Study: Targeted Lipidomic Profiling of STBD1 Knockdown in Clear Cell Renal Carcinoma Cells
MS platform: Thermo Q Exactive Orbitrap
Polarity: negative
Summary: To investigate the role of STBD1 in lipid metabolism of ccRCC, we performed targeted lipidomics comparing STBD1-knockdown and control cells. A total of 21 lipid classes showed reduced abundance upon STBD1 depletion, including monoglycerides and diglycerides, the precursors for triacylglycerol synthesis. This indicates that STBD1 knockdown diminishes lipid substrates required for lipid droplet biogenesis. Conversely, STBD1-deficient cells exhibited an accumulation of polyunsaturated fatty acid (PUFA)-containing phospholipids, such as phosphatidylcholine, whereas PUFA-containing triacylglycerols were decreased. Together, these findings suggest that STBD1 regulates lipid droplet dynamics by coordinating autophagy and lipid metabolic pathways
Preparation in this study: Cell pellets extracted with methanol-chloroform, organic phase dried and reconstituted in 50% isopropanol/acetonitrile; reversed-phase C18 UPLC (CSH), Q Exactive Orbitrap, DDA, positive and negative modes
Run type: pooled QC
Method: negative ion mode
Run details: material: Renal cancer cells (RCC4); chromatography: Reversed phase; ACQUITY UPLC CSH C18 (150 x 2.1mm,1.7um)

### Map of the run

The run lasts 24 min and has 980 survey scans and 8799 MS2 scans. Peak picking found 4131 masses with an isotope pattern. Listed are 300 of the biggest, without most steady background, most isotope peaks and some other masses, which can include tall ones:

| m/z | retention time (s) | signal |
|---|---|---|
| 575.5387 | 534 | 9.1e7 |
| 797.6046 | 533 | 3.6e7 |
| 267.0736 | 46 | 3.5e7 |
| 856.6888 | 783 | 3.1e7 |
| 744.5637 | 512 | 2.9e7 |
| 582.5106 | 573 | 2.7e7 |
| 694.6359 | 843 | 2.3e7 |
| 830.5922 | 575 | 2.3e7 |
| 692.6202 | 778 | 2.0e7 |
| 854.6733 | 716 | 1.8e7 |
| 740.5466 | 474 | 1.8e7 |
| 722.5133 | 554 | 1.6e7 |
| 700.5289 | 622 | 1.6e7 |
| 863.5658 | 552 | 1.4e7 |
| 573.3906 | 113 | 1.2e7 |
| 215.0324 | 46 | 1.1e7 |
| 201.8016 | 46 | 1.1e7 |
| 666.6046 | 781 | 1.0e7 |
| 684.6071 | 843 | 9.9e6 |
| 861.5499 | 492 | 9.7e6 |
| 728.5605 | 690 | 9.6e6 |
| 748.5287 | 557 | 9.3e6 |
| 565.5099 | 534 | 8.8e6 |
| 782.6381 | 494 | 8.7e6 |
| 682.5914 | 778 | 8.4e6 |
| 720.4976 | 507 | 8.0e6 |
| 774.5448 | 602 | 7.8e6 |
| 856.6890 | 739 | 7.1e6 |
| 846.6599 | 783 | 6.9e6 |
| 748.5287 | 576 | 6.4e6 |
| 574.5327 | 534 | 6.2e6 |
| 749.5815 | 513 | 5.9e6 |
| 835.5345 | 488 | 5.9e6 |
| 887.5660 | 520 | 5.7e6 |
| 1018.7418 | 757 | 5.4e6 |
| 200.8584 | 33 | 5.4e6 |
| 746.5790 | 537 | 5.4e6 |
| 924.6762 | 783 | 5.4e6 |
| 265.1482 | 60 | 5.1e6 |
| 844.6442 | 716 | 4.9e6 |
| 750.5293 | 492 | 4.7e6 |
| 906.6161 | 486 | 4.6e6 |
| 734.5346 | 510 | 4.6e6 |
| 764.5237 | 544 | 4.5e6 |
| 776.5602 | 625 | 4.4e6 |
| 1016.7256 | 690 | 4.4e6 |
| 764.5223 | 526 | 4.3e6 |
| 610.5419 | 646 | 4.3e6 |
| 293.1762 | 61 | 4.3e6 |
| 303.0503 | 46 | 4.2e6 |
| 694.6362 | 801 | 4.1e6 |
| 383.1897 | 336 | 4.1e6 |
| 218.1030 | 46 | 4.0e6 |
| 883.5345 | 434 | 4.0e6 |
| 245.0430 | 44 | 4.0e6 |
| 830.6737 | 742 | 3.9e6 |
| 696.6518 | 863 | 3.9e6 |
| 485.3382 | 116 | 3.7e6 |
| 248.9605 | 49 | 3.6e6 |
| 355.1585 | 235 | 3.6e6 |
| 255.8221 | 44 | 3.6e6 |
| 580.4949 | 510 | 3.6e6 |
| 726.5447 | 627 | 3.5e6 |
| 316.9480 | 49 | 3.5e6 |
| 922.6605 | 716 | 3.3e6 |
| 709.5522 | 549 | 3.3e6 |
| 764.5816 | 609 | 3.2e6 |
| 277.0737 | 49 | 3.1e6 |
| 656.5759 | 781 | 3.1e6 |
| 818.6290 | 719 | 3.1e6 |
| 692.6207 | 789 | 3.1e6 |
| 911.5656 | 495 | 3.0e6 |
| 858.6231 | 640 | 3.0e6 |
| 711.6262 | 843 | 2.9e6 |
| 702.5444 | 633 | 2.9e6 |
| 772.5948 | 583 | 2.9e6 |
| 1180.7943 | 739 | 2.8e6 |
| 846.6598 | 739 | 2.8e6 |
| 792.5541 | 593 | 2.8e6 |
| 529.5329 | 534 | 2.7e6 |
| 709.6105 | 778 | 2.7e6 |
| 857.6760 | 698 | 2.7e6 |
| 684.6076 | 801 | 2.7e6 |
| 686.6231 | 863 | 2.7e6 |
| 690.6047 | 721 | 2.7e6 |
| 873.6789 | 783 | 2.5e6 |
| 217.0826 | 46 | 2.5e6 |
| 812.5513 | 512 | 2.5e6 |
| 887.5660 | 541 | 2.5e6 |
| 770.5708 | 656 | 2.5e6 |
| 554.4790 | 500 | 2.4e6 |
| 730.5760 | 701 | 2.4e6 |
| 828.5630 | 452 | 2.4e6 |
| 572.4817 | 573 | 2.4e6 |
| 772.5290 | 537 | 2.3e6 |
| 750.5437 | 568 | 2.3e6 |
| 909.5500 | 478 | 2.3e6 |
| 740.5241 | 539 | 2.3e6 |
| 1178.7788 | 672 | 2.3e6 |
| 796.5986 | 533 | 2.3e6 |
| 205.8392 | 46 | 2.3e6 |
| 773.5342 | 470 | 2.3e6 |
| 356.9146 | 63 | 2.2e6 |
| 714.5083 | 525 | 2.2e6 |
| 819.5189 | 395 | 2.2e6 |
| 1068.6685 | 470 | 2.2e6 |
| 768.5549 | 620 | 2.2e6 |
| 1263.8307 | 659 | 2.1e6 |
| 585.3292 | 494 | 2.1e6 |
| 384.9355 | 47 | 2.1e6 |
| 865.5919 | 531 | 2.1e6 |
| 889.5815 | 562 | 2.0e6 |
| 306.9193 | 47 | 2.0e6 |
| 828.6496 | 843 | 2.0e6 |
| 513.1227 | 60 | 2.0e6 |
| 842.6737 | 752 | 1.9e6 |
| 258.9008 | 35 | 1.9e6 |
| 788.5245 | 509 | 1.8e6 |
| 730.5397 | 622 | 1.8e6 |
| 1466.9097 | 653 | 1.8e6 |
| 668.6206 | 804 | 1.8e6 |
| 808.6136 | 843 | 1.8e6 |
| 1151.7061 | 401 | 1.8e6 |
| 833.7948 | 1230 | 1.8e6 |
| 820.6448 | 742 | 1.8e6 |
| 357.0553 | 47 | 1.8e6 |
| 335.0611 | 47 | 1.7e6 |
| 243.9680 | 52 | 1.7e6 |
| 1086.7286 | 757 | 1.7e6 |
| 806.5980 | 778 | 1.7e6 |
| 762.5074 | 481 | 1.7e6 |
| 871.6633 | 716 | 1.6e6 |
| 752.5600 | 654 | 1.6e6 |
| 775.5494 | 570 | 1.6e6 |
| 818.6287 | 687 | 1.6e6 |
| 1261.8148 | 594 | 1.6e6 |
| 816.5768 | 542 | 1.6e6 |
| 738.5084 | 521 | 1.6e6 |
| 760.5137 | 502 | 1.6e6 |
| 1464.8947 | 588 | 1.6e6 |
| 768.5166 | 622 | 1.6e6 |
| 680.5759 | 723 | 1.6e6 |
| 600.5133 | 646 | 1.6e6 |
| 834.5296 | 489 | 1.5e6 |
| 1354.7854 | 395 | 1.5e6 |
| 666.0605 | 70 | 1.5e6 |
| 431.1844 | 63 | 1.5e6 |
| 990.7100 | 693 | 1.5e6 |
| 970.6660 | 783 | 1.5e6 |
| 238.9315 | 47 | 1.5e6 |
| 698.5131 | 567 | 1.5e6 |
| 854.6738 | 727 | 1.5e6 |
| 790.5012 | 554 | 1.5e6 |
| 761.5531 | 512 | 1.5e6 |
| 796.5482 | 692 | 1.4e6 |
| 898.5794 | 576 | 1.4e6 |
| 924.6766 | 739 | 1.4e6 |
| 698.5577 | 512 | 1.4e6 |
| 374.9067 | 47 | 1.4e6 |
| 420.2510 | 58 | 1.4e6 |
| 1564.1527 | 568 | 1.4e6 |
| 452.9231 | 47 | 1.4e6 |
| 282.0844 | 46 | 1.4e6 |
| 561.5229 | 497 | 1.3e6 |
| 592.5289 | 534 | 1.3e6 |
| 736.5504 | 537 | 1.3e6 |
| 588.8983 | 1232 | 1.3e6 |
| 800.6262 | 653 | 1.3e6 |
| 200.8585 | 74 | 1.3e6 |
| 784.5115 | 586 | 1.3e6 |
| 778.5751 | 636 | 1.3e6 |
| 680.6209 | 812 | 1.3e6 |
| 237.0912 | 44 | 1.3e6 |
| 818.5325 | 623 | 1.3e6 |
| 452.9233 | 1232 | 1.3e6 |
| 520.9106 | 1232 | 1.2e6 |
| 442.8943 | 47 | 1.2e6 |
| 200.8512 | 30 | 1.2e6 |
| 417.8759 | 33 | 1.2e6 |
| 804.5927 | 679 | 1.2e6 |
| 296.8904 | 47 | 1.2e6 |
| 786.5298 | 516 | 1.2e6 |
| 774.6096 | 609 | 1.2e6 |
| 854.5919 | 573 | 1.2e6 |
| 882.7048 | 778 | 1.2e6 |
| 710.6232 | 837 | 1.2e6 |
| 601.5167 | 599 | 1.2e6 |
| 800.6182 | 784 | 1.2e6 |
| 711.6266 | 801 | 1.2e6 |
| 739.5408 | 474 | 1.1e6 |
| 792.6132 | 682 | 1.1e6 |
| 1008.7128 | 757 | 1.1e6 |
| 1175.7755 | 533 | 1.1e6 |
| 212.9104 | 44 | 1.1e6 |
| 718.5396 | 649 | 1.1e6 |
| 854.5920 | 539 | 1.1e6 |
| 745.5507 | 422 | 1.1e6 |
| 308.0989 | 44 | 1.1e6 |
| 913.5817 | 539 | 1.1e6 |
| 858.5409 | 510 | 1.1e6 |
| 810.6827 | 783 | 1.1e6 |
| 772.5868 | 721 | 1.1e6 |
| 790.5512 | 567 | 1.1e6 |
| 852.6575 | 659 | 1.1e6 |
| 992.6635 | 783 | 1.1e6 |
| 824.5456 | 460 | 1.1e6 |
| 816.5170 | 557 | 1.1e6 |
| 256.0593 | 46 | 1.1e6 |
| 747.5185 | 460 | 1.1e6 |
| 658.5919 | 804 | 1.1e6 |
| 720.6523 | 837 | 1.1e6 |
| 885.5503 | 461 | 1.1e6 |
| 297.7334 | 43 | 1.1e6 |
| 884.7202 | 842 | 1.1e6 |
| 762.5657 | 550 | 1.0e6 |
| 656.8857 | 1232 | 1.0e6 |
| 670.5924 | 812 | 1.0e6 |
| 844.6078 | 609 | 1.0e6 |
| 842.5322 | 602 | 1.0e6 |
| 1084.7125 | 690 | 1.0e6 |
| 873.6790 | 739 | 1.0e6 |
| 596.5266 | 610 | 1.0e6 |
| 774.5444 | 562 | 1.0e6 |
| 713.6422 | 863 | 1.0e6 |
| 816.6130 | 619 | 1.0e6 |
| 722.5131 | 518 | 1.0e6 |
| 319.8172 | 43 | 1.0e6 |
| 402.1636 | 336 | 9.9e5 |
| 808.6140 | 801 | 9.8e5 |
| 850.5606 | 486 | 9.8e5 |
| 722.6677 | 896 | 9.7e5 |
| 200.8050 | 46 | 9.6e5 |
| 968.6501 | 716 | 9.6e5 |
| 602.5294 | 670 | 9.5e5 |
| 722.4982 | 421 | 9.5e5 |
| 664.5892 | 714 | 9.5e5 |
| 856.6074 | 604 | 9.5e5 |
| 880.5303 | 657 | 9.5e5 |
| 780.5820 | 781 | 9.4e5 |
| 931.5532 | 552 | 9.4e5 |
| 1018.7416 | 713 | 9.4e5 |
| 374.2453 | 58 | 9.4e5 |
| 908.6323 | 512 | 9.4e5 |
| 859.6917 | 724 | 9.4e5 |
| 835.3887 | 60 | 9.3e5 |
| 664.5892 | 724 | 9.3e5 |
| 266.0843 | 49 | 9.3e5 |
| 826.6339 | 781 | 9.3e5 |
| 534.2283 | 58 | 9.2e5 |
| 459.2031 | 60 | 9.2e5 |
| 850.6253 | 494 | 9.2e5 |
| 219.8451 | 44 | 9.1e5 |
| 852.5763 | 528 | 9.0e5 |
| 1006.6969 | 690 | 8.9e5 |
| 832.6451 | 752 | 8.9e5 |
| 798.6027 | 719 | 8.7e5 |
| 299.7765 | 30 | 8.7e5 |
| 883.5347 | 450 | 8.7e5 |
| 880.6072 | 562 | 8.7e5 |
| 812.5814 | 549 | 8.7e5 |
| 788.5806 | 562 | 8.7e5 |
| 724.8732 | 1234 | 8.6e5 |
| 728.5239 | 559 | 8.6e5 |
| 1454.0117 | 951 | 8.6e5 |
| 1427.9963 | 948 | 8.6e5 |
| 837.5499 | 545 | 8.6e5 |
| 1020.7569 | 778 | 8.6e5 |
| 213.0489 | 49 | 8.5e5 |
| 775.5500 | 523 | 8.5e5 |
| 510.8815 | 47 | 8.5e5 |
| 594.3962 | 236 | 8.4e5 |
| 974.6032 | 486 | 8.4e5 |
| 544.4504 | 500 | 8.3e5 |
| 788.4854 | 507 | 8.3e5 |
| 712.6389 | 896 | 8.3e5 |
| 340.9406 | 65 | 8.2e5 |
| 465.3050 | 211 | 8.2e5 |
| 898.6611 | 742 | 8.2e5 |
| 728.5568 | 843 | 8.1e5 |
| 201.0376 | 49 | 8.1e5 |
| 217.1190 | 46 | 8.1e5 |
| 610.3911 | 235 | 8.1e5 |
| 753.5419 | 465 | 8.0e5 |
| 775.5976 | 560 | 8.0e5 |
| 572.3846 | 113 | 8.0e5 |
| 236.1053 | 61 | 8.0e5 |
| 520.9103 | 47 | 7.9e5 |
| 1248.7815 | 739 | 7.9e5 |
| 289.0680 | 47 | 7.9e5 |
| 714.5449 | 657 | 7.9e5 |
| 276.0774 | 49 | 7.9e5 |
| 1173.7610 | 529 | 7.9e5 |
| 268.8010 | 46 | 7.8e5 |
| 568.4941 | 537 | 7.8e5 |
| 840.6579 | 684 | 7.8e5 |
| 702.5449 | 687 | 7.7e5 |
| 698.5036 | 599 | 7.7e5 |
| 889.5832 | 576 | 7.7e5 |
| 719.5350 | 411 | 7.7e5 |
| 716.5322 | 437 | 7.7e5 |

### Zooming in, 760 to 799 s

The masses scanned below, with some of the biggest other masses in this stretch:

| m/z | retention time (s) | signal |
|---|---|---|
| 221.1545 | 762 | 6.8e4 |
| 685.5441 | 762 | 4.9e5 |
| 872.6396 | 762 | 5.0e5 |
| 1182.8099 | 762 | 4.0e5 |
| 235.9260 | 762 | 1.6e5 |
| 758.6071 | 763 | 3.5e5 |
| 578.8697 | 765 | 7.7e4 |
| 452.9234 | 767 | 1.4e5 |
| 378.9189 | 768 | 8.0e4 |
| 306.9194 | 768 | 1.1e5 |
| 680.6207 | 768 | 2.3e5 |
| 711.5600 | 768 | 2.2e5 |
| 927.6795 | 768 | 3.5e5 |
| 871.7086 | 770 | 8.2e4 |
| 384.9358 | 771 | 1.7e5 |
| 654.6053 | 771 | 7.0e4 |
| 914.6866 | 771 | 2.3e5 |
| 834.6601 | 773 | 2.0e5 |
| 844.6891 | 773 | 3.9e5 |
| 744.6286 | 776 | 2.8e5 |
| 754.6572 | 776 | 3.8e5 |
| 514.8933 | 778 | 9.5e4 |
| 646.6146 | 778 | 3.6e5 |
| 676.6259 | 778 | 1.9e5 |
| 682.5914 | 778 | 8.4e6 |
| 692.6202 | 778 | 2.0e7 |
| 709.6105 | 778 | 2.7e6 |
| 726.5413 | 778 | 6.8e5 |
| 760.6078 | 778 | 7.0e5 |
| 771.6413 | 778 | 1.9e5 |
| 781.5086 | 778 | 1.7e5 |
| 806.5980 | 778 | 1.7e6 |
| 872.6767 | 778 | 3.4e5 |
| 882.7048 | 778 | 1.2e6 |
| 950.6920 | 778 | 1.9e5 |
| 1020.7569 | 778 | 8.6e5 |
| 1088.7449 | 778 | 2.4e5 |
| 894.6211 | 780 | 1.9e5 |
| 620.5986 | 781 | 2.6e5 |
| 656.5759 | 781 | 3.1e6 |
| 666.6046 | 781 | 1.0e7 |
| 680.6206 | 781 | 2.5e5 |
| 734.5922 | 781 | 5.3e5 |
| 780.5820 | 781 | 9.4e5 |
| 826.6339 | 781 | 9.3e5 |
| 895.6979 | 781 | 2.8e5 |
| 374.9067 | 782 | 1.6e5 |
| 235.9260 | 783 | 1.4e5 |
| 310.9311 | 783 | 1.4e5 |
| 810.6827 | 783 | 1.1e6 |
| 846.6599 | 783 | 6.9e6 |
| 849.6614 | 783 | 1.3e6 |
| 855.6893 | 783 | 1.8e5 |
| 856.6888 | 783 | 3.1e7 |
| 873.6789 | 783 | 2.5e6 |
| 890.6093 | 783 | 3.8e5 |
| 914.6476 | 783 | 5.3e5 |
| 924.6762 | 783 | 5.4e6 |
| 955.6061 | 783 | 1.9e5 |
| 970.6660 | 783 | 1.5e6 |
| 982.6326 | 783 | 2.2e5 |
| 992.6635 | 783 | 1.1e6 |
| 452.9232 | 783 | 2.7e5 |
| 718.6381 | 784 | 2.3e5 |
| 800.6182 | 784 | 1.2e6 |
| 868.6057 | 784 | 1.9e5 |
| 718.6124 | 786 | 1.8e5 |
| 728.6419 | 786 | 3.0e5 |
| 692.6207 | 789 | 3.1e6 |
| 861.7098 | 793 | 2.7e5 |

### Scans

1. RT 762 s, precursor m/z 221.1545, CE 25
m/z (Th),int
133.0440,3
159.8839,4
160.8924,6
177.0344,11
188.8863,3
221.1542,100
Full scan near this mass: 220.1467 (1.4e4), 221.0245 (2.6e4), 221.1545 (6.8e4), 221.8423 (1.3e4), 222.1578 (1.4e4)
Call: Composition C14H21O2-; not identified further. May be an in-source fragment.

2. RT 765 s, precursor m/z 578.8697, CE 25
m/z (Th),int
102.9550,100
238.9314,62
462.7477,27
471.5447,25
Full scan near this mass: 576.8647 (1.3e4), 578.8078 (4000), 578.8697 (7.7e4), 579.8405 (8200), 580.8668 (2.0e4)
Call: Likely inorganic or metal-containing ion.

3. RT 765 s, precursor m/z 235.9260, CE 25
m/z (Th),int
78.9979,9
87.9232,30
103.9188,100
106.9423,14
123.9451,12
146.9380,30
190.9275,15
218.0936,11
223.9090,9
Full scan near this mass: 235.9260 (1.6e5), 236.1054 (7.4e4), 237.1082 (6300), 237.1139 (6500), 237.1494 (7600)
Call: Likely inorganic or metal-containing ion.

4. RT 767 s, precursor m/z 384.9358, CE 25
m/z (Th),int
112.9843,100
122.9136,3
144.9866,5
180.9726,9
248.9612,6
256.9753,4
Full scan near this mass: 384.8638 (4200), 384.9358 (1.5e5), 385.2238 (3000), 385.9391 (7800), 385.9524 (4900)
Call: Likely salt cluster ion: C6O6F9Na2-.

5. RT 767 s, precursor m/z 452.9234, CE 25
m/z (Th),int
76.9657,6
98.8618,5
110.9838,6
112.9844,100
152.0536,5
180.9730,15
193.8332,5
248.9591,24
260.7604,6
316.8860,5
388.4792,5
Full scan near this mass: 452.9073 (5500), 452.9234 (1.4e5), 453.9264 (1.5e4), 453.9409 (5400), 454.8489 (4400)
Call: Likely inorganic or metal-containing ion.

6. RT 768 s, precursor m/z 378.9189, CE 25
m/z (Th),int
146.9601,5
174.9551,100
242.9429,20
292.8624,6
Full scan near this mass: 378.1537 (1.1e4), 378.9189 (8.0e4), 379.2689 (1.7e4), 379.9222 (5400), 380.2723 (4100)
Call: Likely inorganic or metal-containing ion.

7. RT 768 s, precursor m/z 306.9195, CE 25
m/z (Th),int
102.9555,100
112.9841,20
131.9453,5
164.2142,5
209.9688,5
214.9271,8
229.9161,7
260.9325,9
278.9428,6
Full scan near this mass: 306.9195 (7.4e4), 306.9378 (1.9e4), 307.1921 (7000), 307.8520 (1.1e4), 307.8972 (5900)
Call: Likely inorganic or metal-containing ion.

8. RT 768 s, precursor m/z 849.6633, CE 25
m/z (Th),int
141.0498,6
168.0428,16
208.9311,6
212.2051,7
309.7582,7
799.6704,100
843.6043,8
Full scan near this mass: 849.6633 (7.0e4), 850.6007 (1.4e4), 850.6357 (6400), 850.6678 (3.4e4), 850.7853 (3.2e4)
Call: Tentative composition C47H95ClN2O6P-. This scan alone may not settle the call.

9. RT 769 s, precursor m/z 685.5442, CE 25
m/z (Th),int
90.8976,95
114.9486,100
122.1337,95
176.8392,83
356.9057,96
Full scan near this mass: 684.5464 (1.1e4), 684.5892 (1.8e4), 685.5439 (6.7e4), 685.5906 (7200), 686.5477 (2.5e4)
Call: Likely inorganic or metal-containing ion.

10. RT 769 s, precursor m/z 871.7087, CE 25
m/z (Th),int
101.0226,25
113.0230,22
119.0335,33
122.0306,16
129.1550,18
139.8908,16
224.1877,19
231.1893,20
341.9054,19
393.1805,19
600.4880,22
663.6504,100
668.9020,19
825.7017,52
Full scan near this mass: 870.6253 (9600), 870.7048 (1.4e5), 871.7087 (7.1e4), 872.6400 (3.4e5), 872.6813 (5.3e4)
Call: Composition C50H96NO10-; not identified further. The selected precursor is its M+1 isotope peak.

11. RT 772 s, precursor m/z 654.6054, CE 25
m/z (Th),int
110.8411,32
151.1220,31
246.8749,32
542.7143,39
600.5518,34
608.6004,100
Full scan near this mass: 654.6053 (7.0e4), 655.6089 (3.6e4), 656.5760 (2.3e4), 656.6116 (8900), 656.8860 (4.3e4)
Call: Tentative composition C40H80NO5-. Much of the strong signal is not assigned to this ion.

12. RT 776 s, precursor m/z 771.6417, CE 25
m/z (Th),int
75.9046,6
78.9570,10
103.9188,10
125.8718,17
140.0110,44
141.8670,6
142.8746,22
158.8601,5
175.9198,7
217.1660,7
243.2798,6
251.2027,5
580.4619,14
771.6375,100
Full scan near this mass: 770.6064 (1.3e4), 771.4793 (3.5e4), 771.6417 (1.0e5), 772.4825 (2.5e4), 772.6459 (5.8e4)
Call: Tentative composition C44H88N2O6P-. This scan alone may not settle the call.

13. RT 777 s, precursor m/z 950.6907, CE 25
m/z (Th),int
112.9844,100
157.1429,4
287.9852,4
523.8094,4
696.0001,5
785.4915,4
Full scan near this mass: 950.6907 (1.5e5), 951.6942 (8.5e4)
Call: Tentative composition C52H97NNaO12-. Another ion of the same compound would help confirm this.

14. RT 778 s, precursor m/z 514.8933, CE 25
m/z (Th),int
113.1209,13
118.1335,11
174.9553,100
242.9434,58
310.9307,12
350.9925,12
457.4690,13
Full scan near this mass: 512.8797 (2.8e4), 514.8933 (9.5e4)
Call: Likely inorganic or metal-containing ion.

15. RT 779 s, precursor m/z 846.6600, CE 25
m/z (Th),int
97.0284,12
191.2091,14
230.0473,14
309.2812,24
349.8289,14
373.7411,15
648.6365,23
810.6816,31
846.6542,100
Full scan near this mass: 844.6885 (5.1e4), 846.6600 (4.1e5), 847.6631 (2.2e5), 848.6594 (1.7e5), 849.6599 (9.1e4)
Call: Tentative composition C48H93ClNO8-. This scan alone may not settle the call.

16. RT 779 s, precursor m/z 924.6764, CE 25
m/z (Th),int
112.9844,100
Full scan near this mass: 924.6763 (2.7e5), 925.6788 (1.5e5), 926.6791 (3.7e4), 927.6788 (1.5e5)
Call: Appears at about the same time as scan 15, and together they fit one molecule, C48H93NO8, as [M+Cl]- there and [M+CF3COO]- here. From this scan alone: Composition C50H95NNaO12-; not identified further. Another ion of the same compound would help confirm this.

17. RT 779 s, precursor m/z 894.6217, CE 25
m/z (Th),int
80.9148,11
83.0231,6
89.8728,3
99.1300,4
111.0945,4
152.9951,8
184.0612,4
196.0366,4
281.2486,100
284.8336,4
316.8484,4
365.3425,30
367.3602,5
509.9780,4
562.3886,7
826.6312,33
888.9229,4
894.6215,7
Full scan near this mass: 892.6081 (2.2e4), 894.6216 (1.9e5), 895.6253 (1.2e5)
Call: Tentative composition C48H90NNaO10P-. Another ion of the same compound would help confirm this.
Peak formulas, by exact mass: m/z 281.2486 C18H33O2-; m/z 365.3425 C24H45O2-; m/z 562.3886 C29H57NO7P-; m/z 894.6215 precursor

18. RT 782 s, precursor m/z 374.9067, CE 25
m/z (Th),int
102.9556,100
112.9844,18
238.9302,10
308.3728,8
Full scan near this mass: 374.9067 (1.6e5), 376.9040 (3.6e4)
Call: Likely salt cluster ion: C5H5O10ClNa5-. This scan alone may not settle the call.

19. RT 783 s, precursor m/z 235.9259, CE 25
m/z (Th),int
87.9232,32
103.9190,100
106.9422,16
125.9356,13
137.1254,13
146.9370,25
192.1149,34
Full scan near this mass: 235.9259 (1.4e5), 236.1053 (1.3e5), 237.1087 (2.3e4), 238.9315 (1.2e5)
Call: Likely inorganic or metal-containing ion. This scan alone may not settle the call.

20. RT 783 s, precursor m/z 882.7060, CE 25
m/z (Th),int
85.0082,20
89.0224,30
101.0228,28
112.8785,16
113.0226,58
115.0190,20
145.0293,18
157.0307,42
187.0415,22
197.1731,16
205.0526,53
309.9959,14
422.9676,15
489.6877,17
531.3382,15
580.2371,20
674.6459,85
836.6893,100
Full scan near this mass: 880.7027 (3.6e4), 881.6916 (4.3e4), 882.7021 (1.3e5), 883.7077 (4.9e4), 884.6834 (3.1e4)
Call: Composition C51H96NO10-; not identified further. This scan alone may not settle the call.

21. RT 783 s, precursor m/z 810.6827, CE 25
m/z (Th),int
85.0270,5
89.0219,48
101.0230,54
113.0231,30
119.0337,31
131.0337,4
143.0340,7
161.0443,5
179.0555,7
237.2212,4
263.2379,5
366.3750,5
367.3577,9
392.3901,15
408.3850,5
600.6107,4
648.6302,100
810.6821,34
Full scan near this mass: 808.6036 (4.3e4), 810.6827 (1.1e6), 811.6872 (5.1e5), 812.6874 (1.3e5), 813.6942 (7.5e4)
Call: Comes out with scan 15, and the two masses fit one molecule, C48H93NO8, as [M+Cl]- there and [M-H]- here. Lipid HexCer 42:1;O2 (C48H93NO8, [M-H]-); chains and positions are not fixed.

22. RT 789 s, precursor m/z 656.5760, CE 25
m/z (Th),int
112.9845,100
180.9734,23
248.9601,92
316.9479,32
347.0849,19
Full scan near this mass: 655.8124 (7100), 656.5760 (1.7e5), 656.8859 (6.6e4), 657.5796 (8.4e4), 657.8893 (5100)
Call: Likely inorganic or metal-containing ion.

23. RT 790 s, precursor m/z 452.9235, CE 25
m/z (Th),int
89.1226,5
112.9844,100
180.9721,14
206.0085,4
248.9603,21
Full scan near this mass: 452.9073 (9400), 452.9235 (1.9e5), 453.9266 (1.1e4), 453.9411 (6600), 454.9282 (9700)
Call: Likely inorganic or metal-containing ion.

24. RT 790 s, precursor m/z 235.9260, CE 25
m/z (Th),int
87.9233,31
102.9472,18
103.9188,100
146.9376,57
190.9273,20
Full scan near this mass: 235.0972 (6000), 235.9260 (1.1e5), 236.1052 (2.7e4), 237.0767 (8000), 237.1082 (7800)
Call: Likely inorganic or metal-containing ion.

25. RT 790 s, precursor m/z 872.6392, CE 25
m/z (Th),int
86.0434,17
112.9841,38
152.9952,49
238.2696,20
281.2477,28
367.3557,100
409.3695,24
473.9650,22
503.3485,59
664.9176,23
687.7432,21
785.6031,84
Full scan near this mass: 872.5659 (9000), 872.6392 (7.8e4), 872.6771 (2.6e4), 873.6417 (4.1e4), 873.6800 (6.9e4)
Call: Composition C48H91NO10P-; not identified further.

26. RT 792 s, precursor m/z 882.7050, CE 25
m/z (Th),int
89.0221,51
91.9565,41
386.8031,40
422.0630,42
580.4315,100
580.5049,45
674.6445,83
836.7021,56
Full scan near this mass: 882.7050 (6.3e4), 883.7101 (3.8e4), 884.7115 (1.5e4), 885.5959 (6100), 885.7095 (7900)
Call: Tentative composition C51H96NO10-.

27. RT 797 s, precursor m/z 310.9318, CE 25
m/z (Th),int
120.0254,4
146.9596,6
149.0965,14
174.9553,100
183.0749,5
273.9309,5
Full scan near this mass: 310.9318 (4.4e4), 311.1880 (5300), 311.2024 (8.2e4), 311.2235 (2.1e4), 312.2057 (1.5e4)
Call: Likely inorganic or metal-containing ion. The spectrum may be mixed.

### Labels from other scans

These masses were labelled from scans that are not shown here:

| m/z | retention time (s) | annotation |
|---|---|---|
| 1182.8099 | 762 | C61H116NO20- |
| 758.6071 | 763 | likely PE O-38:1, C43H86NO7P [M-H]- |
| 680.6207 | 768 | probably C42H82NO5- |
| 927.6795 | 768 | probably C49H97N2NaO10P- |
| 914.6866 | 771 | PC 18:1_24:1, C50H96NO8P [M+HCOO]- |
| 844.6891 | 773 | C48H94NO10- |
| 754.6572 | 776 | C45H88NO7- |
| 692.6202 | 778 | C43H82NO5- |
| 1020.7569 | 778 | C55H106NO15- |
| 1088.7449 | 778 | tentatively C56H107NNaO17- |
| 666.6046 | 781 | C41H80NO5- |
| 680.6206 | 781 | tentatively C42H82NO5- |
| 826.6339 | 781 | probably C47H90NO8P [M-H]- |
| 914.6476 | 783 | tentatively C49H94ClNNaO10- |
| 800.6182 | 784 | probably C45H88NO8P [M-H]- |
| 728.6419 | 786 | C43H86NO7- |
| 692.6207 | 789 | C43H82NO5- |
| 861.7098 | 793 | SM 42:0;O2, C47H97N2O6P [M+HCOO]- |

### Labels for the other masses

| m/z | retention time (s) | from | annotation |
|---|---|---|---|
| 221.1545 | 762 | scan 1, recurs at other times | probably C14H21O2- (perhaps background, or a peak's tail) |
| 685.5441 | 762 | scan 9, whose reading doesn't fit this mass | unassigned |
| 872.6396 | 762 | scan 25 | probably C48H91NO10P- |
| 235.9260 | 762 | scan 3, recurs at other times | probably an inorganic or metal-containing ion (perhaps background, or a peak's tail) |
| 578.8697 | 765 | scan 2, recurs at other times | probably an inorganic or metal-containing ion (perhaps background, or a peak's tail) |
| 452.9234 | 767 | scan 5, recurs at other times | probably an inorganic or metal-containing ion (perhaps background, or a peak's tail) |
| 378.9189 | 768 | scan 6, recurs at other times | probably an inorganic or metal-containing ion (perhaps background, or a peak's tail) |
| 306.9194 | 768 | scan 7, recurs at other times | probably an inorganic or metal-containing ion (perhaps background, or a peak's tail) |
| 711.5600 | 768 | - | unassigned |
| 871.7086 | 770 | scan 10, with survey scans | probably an isotope peak of 870.7052 |
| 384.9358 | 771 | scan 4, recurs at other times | probably a salt cluster ion (perhaps background, or a peak's tail) |
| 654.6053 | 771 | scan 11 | tentatively C40H80NO5- (the spectrum may be mixed) |
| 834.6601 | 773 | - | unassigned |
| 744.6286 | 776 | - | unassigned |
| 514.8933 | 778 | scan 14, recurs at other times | probably an inorganic or metal-containing ion (perhaps background, or a peak's tail) |
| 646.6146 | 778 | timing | probably [M-H]- of the molecule that gives 692.6202 (C42H81NO3) |
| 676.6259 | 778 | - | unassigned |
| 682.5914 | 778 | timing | probably [M+Cl]- of the molecule that gives 692.6202 (C42H81NO3) |
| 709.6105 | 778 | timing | probably [M+NO3]- of the molecule that gives 692.6202 (C42H81NO3) |
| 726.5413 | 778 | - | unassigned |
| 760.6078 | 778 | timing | probably [M+HCOO+HCOONa]- of the molecule that gives 692.6202 (C42H81NO3) |
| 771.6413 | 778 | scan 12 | tentatively C44H88N2O6P- |
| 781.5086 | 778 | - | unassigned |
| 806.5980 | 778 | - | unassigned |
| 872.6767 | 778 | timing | probably [M+Cl]- of the molecule that gives 882.7048 (C50H95NO8) |
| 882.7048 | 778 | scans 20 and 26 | probably C51H96NO10-, which with 872.6767 and 950.6920 fits [M+HCOO]- of C50H95NO8 |
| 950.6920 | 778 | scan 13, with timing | probably [M+HCOO+HCOONa]- of the molecule that gives 882.7048 (C50H95NO8) |
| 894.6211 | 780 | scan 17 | tentatively C48H90NNaO10P- |
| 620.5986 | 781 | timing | probably [M-H]- of the molecule that gives 666.6046 (C40H79NO3) |
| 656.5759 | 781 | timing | probably [M+Cl]- of the molecule that gives 666.6046 (C40H79NO3) |
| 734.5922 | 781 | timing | probably [M+HCOO+HCOONa]- of the molecule that gives 666.6046 (C40H79NO3) |
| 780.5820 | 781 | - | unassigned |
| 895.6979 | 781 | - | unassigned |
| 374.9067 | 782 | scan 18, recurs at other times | probably a salt cluster ion (perhaps background, or a peak's tail) |
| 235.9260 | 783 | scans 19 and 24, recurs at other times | probably an inorganic or metal-containing ion (perhaps background, or a peak's tail) |
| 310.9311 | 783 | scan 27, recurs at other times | probably an inorganic or metal-containing ion (perhaps background, or a peak's tail) |
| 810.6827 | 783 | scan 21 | likely HexCer 42:1;O2, C48H93NO8 [M-H]- |
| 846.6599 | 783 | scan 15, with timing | probably [M+Cl]- of the molecule that gives 810.6827 (likely HexCer 42:1;O2) |
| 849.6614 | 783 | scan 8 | tentatively C47H95ClN2O6P- |
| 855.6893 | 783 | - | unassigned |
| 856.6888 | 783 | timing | probably [M+HCOO]- of the molecule that gives 810.6827 (likely HexCer 42:1;O2) |
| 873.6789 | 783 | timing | probably [M+NO3]- of the molecule that gives 810.6827 (likely HexCer 42:1;O2) |
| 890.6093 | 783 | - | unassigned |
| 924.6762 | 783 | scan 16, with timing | probably C50H95NNaO12-, though it may just be [M+CF3COO]- of the molecule that gives 810.6827 (likely HexCer 42:1;O2) |
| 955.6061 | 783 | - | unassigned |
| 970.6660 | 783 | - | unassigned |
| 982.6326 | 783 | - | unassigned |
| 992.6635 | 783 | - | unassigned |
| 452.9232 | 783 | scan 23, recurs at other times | probably an inorganic or metal-containing ion (perhaps background, or a peak's tail) |
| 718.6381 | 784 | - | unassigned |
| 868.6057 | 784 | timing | probably [M-H+HCOONa]- of the molecule that gives 800.6182 (C45H88NO8P) |
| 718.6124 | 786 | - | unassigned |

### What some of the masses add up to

- At 778 s, 3 masses probably come from one molecule, C50H95NO8: 882.7048 [M+HCOO]-, 872.6767 [M+Cl]- and 950.6920 [M+HCOO+HCOONa]-.
- At 778 s, 5 masses probably come from one molecule, C42H81NO3: 692.6202 [M+HCOO]-, 646.6146 [M-H]-, 682.5914 [M+Cl]-, 709.6105 [M+NO3]- and 760.6078 [M+HCOO+HCOONa]-.
- At 781 s, 4 masses probably come from one molecule, C40H79NO3: 666.6046 [M+HCOO]-, 620.5986 [M-H]-, 656.5759 [M+Cl]- and 734.5922 [M+HCOO+HCOONa]-.
- At 783 s, 4 masses probably come from one molecule, likely HexCer 42:1;O2 (C48H93NO8): 810.6827 [M-H]-, 856.6888 [M+HCOO]-, 846.6599 [M+Cl]- and 873.6789 [M+NO3]-.
- At 784 s, 2 masses probably come from one molecule, C45H88NO8P: 800.6182 [M-H]- and 868.6057 [M-H+HCOONa]-.